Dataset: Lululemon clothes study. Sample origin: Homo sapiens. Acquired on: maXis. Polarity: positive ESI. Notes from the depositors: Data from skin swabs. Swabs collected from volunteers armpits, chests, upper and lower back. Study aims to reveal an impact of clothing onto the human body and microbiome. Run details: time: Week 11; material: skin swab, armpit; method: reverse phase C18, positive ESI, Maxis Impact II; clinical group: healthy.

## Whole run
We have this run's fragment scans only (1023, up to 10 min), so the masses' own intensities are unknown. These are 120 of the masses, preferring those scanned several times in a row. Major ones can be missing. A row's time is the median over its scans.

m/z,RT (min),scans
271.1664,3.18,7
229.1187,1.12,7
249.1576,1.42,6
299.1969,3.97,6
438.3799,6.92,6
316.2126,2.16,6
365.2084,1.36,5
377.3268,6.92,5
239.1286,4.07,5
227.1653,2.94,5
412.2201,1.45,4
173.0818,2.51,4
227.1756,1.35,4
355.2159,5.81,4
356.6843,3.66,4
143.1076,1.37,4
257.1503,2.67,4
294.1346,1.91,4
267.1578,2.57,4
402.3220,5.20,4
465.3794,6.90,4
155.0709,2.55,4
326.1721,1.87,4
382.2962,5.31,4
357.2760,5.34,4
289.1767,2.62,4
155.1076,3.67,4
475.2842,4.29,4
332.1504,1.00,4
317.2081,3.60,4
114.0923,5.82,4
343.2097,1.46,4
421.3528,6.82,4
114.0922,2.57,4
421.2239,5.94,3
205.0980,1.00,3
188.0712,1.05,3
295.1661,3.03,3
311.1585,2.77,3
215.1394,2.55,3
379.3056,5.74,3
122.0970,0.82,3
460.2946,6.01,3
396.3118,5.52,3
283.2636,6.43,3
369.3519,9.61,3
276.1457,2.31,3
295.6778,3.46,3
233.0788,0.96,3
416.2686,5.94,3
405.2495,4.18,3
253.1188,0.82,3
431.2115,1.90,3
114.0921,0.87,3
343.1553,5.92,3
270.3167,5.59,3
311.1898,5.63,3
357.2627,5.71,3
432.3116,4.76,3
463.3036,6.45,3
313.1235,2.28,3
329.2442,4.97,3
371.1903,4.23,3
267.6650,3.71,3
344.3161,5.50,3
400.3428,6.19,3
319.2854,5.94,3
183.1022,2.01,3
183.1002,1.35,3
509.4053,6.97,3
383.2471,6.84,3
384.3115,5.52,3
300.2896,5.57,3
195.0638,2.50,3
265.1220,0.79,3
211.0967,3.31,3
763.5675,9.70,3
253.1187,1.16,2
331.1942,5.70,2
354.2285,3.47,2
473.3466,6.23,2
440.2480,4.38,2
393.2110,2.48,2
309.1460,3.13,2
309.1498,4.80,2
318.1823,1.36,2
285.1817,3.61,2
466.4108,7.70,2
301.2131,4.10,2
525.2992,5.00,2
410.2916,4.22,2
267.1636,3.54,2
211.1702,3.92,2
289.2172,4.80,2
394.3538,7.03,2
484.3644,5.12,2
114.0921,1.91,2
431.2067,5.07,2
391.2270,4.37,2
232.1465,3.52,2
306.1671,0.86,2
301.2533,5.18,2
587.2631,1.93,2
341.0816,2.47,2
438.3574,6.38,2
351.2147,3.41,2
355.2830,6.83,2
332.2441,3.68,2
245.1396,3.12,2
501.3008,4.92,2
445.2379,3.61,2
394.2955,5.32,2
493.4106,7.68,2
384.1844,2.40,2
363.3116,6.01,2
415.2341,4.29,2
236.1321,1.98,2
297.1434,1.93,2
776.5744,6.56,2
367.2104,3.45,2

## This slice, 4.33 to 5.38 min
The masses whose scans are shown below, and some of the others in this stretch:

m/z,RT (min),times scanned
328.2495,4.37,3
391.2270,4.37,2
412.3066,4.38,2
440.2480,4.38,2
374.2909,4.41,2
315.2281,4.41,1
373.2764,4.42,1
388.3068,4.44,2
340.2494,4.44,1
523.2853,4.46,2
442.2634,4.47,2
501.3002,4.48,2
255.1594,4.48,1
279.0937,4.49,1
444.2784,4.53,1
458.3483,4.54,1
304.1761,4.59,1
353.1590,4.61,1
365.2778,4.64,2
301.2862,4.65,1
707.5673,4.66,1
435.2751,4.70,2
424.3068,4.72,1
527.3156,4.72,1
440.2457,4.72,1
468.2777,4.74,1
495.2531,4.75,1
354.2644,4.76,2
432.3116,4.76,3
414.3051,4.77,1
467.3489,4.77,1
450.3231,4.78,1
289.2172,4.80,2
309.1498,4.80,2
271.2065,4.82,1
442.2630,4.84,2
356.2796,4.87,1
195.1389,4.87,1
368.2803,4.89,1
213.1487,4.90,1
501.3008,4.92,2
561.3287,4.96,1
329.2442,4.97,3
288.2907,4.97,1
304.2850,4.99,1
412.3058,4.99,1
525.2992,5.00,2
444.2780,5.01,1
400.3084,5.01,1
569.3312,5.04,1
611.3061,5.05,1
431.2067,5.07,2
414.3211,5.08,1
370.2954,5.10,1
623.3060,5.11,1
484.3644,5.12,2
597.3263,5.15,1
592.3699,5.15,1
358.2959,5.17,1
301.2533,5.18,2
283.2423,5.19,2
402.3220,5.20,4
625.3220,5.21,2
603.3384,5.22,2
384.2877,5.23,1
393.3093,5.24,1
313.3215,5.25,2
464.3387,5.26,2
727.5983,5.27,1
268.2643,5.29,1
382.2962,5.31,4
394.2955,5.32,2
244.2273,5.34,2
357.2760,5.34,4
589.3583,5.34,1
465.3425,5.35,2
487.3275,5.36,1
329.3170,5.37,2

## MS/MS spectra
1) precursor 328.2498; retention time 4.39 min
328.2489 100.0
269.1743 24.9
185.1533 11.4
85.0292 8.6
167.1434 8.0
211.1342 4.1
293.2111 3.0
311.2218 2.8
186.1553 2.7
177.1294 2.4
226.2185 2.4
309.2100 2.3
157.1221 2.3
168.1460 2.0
Ion formula probably C18H34NO4+. Estimated probability 0.65.
Peak assignments: m/z 85.0292 C4H5O2+; m/z 157.1221 C9H17O2+; m/z 167.1434 C11H19O+; m/z 177.1294 C12H17O+; m/z 185.1533 C11H21O2+; m/z 211.1342 C12H19O3+; m/z 226.2185 C14H28NO+; m/z 269.1743 C15H25O4+ loss of C3H9N; m/z 293.2111 C18H29O3+ loss of H2O + NH3; m/z 311.2218 C18H31O4+ loss of NH3; m/z 328.2489 precursor

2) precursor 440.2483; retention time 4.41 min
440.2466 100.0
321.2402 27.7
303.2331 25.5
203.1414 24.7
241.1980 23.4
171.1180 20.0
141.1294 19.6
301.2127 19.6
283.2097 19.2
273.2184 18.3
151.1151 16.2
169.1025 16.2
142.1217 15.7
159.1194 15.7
Ion formula probably C23H38NO5S+. A better scan would help confirm this. Estimated probability 0.72.
Peak assignments: m/z 142.1217 C8H16NO+; m/z 159.1194 C9H19S+; m/z 169.1025 C13H13+; m/z 171.1180 C13H15+; m/z 203.1414 C14H19O+; m/z 273.2184 C19H29O+; m/z 283.2097 C17H31OS+; m/z 321.2402 C20H33O3+; m/z 440.2466 precursor
Ranked candidates for C23H37NO5S [M+H]+: 14,15-LTE4 (LMFA03020033), CCCCCC(O)C(C=CC=CC=CCC=CCCCC(=O)O)SCC(N)C(=O)O 0.19; none of these 0.81

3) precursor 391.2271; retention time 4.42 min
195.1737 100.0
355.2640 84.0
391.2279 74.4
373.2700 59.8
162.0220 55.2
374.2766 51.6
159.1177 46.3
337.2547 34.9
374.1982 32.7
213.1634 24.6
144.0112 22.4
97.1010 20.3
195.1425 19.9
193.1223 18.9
Mass differences fit NH3 to 374.1982. Low-mass fragments fit 97.1010 C7H13+. No formula scored well. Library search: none.

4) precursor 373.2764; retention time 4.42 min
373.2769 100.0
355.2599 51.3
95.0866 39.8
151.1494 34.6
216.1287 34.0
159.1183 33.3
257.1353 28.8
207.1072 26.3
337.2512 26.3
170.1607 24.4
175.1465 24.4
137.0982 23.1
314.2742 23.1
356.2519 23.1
Ion formula probably C24H37O3+. A better scan would help confirm this.

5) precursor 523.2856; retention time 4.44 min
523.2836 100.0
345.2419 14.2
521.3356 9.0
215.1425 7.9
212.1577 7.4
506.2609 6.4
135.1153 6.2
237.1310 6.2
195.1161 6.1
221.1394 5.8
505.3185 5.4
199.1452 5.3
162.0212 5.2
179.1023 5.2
Mass differences fit NH3 to 506.2609. No formula scored well. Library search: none.

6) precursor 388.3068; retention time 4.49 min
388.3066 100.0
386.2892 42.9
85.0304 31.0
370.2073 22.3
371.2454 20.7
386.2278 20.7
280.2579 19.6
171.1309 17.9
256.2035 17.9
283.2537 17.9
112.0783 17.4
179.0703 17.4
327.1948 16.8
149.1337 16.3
Ion formula probably C21H42NO5+. A better scan would help confirm this.

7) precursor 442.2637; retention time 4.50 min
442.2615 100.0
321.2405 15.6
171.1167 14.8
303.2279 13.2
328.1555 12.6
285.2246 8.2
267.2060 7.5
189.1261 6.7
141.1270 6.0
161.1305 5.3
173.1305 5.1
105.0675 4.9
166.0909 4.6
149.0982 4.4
Likely formula C23H39NO5S ([M+H]+, ion C23H40NO5S+). A better scan would help confirm this. Estimated probability 0.77.
Peak assignments: m/z 141.1270 C9H17O+; m/z 149.0982 C7H17OS+; m/z 166.0909 C6H16NO2S+; m/z 171.1167 C13H15+; m/z 173.1305 C13H17+; m/z 189.1261 C13H17O+; m/z 321.2405 C20H33O3+; m/z 328.1555 C16H26NO4S+; m/z 442.2615 precursor

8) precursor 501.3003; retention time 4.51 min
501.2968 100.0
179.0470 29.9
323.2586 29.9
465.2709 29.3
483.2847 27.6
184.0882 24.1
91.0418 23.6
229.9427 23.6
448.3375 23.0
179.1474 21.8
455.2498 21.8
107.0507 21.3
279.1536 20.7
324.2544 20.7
Ion formula probably C25H45N2O6S+. A better scan would help confirm this. Estimated probability 0.75.
Peak assignments: m/z 107.0507 C7H7O+; m/z 323.2586 C20H35O3+; m/z 324.2544 C19H34NO3+; m/z 455.2498 C24H39O6S+ loss of CH6N2; m/z 483.2847 C25H43N2O5S+ loss of H2O; m/z 501.2968 precursor
Ranked candidates for C25H44N2O6S [M+H]+: CCCCCCCCCCC=CC=CC(SCC(N)C(=O)NCC(=O)O)C(O)CCCC(=O)O 0.22; none of these 0.78

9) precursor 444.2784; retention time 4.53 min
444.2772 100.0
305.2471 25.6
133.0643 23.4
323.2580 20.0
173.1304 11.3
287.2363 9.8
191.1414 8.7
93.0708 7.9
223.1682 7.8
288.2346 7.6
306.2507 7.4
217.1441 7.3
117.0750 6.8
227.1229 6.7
Low-mass fragments fit 93.0708 C7H9+. No formula scored well. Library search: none.

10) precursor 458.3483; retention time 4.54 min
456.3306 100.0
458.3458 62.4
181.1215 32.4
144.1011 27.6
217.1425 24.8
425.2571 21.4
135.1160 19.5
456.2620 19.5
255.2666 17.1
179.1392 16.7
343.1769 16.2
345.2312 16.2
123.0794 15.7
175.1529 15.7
Mass differences fit C8H13NO5 to 255.2666. Ranked ion formulas (unconfirmed): C25H48NO6+ 0.45. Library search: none.

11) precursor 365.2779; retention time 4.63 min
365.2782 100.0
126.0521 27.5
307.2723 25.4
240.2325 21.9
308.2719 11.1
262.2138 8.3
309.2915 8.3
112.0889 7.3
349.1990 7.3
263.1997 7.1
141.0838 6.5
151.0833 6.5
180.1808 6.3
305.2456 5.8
[M+Na]+ of C19H38N2O3; a weak lead is Lauramidopropyl betaine, CCCCCCCCCCCC(=O)NCCC[N+](C)(C)CC(=O)[O-] or something close to it. Estimated probability 0.61.
Peak assignments: m/z 126.0521 C4H9NNaO2+; m/z 151.0833 C6H12N2NaO+; m/z 240.2325 C15H30NO+; m/z 305.2456 C18H34NaO2+ loss of CH4N2O; m/z 365.2782 precursor

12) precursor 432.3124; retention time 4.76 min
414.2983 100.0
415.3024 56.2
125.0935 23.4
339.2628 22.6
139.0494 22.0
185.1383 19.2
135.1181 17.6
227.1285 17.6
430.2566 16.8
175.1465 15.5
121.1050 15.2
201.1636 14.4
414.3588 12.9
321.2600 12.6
Ion formula probably C26H42NO4+.

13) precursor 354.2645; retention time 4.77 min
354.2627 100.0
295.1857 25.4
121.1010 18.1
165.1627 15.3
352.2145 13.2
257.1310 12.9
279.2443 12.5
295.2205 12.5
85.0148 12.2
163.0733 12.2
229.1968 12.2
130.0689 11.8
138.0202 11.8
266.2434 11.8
Ion formula probably C20H36NO4+. A better scan would help confirm this.

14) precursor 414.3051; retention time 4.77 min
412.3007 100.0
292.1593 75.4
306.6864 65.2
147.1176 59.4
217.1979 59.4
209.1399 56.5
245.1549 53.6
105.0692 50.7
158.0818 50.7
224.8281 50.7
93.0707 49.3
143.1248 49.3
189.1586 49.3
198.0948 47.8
The ion is C26H40NO3+. Possibly formed in the source.

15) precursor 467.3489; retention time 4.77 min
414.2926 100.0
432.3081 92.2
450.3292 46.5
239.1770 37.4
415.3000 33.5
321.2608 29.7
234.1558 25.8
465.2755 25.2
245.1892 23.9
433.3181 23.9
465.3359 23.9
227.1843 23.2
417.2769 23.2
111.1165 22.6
The ion is C26H47N2O5+. Estimated probability 0.93. Class: Steroids and steroid derivatives. A better scan would help confirm this.
Peak assignments: m/z 111.1165 C8H15+; m/z 245.1892 C17H25O+; m/z 415.3000 C25H39N2O3+; m/z 432.3081 C26H42NO4+ loss of H2O + NH3

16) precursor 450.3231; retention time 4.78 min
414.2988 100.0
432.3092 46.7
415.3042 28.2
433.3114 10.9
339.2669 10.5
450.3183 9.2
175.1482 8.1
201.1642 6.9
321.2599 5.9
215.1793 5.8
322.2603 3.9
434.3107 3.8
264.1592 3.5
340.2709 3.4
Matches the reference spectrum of Glycoursodeoxycholic acid. Formula C26H43NO5, ion [M+H]+, structure CC(CCC(=O)NCC(=O)O)C1CCC2C3C(O)CC4CC(O)CCC4(C)C3CCC12C.
Peak assignments: m/z 175.1482 C13H19+; m/z 201.1642 C15H21+; m/z 215.1793 C16H23+; m/z 322.2603 C16H36NO5+; m/z 339.2669 C24H35O+; m/z 414.2988 C26H40NO3+ loss of 2 H2O; m/z 432.3092 C26H42NO4+ loss of H2O; m/z 450.3183 precursor

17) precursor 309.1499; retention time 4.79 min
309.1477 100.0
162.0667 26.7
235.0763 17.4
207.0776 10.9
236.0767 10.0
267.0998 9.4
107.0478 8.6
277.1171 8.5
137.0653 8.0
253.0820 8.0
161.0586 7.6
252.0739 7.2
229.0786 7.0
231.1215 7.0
Ion formula probably C20H21O3+. A better scan would help confirm this.

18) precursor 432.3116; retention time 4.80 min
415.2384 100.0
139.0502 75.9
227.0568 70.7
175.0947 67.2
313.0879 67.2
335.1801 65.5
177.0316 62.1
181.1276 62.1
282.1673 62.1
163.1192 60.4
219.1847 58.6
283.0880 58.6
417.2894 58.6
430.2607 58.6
Appears at about the same time as scan 16, and the two masses fit one molecule, C26H43NO5, as [M+H]+ there and [M+H-H2O]+ here. So this ion is probably C26H42NO4+.

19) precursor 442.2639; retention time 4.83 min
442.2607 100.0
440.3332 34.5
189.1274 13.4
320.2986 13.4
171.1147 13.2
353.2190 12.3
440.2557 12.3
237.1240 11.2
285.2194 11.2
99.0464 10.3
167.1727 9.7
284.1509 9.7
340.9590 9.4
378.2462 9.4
Mass differences fit CH2O2 + H2O to 378.2462. No formula scored well. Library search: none.

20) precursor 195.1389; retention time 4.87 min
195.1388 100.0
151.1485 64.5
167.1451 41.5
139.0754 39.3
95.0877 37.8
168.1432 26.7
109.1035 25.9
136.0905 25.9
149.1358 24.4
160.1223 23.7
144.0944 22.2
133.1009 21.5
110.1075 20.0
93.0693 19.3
Ion formula probably C12H19O2+.

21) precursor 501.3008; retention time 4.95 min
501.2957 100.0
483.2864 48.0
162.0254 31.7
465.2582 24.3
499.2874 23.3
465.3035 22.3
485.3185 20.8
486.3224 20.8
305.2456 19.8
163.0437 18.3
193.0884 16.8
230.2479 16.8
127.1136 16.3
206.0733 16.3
Low-mass fragments fit 127.1136 C8H15O+. No formula scored well. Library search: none.

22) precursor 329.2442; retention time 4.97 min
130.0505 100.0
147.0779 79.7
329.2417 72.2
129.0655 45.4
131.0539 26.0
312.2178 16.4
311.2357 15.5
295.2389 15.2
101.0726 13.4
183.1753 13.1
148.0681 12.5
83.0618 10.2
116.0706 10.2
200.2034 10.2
[M+H]+ of C17H32N2O4; a weak lead is 5-amino-2-(dodecanoylamino)-5-oxopentanoic acid, CCCCCCCCCCCC(=O)NC(CCC(N)=O)C(=O)O or something close to it. Estimated probability 0.50.
Peak assignments: m/z 83.0618 C4H7N2+; m/z 101.0726 C4H9N2O+; m/z 116.0706 C5H10NO2+; m/z 129.0655 C5H9N2O2+; m/z 130.0505 C5H8NO3+; m/z 147.0779 C5H11N2O3+; m/z 183.1753 C12H23O+; m/z 311.2357 C17H31N2O3+ loss of H2O; m/z 312.2178 C17H30NO4+ loss of NH3; m/z 329.2417 precursor

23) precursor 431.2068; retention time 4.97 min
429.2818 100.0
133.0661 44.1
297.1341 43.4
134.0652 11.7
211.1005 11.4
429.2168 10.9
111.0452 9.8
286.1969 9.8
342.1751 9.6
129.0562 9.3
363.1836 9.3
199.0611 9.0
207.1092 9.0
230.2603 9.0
Ion formula probably C24H31O7+. A better scan would help confirm this. Some main peaks are unassigned, so the spectrum may be mixed.

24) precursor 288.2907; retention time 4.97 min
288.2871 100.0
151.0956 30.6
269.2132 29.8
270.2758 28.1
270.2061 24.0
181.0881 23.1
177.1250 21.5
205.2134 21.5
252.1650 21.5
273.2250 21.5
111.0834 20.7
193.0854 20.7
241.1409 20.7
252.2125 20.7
Ion formula probably C17H38NO2+. A better scan would help confirm this. Some main peaks are unassigned, so the spectrum may be mixed.

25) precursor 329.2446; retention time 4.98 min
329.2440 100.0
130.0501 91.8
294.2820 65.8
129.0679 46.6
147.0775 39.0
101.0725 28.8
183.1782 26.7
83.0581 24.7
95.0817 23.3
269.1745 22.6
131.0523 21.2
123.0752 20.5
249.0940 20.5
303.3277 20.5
[M+H]+ of C17H32N2O4; a weak lead is 5-amino-2-(dodecanoylamino)-5-oxopentanoic acid, CCCCCCCCCCCC(=O)NC(CCC(N)=O)C(=O)O or something close to it.

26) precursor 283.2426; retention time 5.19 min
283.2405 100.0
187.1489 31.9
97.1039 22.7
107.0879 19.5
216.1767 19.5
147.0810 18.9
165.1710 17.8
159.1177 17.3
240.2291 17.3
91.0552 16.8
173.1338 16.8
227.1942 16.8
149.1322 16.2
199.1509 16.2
Ion formula probably C21H31+. This ion alone may not settle the call.

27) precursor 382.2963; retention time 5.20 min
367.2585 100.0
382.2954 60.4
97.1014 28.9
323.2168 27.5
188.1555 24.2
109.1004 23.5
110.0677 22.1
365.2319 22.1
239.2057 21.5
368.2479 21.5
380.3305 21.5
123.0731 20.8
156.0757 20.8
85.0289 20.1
Ion formula probably C22H40NO4+. A better scan would help confirm this. Some main peaks are unassigned, so the spectrum may be mixed.

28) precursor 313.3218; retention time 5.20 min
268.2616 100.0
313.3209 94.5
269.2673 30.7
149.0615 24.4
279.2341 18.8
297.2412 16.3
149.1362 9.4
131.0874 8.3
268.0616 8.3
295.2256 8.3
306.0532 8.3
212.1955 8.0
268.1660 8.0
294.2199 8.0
Ion formula probably C19H41N2O+. Estimated probability 0.84.
Peak assignments: m/z 268.2616 C17H34NO+ loss of C2H7N; m/z 313.3209 precursor
Ranked candidates for C19H40N2O [M+H]+: N-[3-(dimethylamino)propyl]tetradecanamide, CCCCCCCCCCCCCC(=O)NCCCN(C)C 0.19; none of these 0.81

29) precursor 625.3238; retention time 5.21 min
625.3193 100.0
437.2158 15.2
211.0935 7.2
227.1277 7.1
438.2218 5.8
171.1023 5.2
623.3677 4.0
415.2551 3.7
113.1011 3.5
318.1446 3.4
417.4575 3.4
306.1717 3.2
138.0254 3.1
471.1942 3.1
Ion formula probably C30H50NaO12+.
Peak assignments: m/z 171.1023 C9H15O3+; m/z 211.0935 C9H16NaO4+; m/z 415.2551 C18H39O10+; m/z 625.3193 precursor

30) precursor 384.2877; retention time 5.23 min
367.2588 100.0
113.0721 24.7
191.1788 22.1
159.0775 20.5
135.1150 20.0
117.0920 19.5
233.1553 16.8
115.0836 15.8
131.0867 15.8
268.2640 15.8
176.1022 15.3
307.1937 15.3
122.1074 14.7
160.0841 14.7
Tentatively the lipid FA 14:1 amide of citrulline (C20H37N3O4, [M+H]+). A better scan would help confirm this. Estimated probability 0.53.
Peak assignments: m/z 113.0721 C5H9N2O+; m/z 117.0920 C6H13O2+; m/z 131.0867 C10H11+; m/z 159.0775 C6H11N2O3+; m/z 176.1022 C6H14N3O3+; m/z 191.1788 C14H23+; m/z 268.2640 C17H34NO+; m/z 367.2588 C20H35N2O4+ loss of NH3

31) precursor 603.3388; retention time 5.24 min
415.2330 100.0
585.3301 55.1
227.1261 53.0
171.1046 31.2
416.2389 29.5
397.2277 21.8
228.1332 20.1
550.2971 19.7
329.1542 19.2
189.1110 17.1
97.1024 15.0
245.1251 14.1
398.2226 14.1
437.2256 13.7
Ion formula probably C30H51O12+.
Peak assignments: m/z 97.1024 C7H13+; m/z 189.1110 C9H17O4+; m/z 227.1261 C12H19O4+; m/z 329.1542 C23H21O2+; m/z 415.2330 C21H35O8+; m/z 585.3301 C30H49O11+ loss of H2O

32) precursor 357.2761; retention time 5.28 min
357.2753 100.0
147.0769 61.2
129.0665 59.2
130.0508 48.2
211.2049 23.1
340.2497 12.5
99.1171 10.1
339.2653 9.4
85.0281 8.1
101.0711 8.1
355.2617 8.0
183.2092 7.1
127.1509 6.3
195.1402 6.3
Likely formula C19H36N2O4 ([M+H]+, ion C19H37N2O4+). Estimated probability 0.95. Class: Carboxylic acids and derivatives.
Peak assignments: m/z 85.0281 C4H5O2+; m/z 99.1171 C7H15+; m/z 101.0711 C4H9N2O+; m/z 129.0665 C5H9N2O2+; m/z 130.0508 C5H8NO3+; m/z 147.0769 C5H11N2O3+; m/z 183.2092 C13H27+; m/z 195.1402 C12H19O2+; m/z 211.2049 C14H27O+; m/z 339.2653 C19H35N2O3+ loss of H2O; m/z 340.2497 C19H34NO4+ loss of NH3; m/z 357.2753 precursor
Ranked candidates for C19H36N2O4 [M+H]+: Gln-C14:0, CCCCCCCCCCCCCC(=O)NC(CCC(N)=O)C(=O)O 0.10; none of these 0.90

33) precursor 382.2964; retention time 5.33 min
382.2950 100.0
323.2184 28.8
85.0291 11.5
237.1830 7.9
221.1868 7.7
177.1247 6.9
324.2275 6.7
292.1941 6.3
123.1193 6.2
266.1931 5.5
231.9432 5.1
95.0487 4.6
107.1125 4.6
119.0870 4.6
Ion formula probably C22H40NO4+.

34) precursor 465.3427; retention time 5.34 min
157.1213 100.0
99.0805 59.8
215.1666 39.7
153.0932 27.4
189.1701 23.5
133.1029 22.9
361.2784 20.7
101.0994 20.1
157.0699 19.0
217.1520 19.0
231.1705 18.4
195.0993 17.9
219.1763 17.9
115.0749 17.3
Ion formula probably C24H49O8+. A better scan would help confirm this.

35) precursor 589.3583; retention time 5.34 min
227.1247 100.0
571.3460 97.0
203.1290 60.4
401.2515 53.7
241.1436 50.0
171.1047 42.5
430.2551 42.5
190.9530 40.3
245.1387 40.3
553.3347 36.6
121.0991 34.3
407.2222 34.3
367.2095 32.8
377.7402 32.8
Mass differences fit H2O to 571.3460, 2 H2O to 553.3347. Ranked ion formulas (unconfirmed): C31H49N4O7+ 0.19. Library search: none.

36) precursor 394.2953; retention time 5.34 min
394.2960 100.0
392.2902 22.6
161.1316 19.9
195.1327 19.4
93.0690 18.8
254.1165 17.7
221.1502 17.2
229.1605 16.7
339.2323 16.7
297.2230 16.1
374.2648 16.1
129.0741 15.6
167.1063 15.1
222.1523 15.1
Ion formula probably C21H41NNaO4+. This ion alone may not settle the call.

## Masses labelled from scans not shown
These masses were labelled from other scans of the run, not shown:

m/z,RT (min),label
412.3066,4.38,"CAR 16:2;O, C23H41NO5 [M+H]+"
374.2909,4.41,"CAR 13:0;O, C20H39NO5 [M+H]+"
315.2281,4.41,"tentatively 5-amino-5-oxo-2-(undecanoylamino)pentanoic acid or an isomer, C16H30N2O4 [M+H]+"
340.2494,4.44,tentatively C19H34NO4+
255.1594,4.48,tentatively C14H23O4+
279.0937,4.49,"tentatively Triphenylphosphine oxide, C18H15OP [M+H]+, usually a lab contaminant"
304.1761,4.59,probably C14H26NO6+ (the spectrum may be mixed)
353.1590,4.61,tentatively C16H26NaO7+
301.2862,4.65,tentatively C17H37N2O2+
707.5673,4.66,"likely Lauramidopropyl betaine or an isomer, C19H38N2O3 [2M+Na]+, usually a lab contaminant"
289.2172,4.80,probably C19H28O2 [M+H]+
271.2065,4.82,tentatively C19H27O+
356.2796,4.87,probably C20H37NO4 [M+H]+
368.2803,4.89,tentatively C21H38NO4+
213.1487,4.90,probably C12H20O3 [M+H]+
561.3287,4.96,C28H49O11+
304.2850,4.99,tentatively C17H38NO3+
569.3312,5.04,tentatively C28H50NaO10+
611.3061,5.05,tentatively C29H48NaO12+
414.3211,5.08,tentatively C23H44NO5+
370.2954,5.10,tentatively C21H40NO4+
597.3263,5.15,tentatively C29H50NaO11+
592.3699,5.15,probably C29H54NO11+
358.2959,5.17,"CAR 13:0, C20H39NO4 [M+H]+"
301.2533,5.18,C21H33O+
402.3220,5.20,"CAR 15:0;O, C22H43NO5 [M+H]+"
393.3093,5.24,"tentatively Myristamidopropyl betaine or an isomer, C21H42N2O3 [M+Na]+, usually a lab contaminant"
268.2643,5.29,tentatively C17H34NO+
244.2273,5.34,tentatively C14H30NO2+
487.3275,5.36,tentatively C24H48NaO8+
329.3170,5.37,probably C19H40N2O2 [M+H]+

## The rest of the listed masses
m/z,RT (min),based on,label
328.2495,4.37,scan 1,tentatively C18H34NO4+
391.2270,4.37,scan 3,no label
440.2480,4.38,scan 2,tentatively C23H38NO5S+
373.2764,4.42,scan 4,tentatively C24H37O3+
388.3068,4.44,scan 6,tentatively C21H42NO5+
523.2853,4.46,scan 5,no label
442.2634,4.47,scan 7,probably C23H39NO5S [M+H]+
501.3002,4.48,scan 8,tentatively C25H45N2O6S+
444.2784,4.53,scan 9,no label
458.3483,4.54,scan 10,no label
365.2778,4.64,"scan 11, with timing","probably [M+Na]+ of the molecule that gives 707.5673 (likely Lauramidopropyl betaine or an isomer), usually a lab contaminant"
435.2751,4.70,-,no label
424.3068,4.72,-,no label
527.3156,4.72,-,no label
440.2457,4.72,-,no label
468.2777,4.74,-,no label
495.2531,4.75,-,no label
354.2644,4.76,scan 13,tentatively C20H36NO4+
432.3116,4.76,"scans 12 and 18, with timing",probably [M+H-H2O]+ of the molecule that gives 450.3231 (putatively Glycoursodeoxycholic acid)
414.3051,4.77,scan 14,probably C26H40NO3+
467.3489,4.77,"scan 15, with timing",probably [M+NH4]+ of the molecule that gives 450.3231 (putatively Glycoursodeoxycholic acid)
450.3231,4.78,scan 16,"putatively Glycoursodeoxycholic acid, C26H43NO5 [M+H]+"
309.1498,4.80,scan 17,tentatively C20H21O3+
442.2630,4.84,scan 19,no label
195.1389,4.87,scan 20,tentatively C12H19O2+
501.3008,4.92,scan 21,no label
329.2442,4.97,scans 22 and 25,"tentatively 5-amino-2-(dodecanoylamino)-5-oxopentanoic acid or an isomer, C17H32N2O4 [M+H]+"
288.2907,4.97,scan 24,tentatively C17H38NO2+ (the spectrum may be mixed)
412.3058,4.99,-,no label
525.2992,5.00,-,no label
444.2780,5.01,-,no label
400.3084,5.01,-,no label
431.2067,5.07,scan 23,tentatively C24H31O7+ (the spectrum may be mixed)
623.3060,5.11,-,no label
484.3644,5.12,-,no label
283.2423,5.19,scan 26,tentatively C21H31+
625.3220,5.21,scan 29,tentatively C30H50NaO12+
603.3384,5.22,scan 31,tentatively C30H51O12+
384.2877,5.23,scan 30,"tentatively FA 14:1 amide of citrulline, C20H37N3O4 [M+H]+"
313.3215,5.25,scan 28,tentatively C19H41N2O+
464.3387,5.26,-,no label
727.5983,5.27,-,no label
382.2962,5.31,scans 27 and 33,tentatively C22H40NO4+ (the spectrum may be mixed)
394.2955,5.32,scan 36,tentatively C21H41NNaO4+
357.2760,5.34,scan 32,probably C19H36N2O4 [M+H]+
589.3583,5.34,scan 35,no label
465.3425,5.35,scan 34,tentatively C24H49O8+

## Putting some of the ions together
- At 4.66 min, 2 masses probably come from one molecule, likely Lauramidopropyl betaine or an isomer (C19H38N2O3), usually a lab contaminant: 707.5673 [2M+Na]+ and 365.2778 [M+Na]+.
- At 4.78 min, 3 masses probably come from one molecule, putatively Glycoursodeoxycholic acid (C26H43NO5): 450.3231 [M+H]+, 467.3489 [M+NH4]+ and 432.3116 [M+H-H2O]+.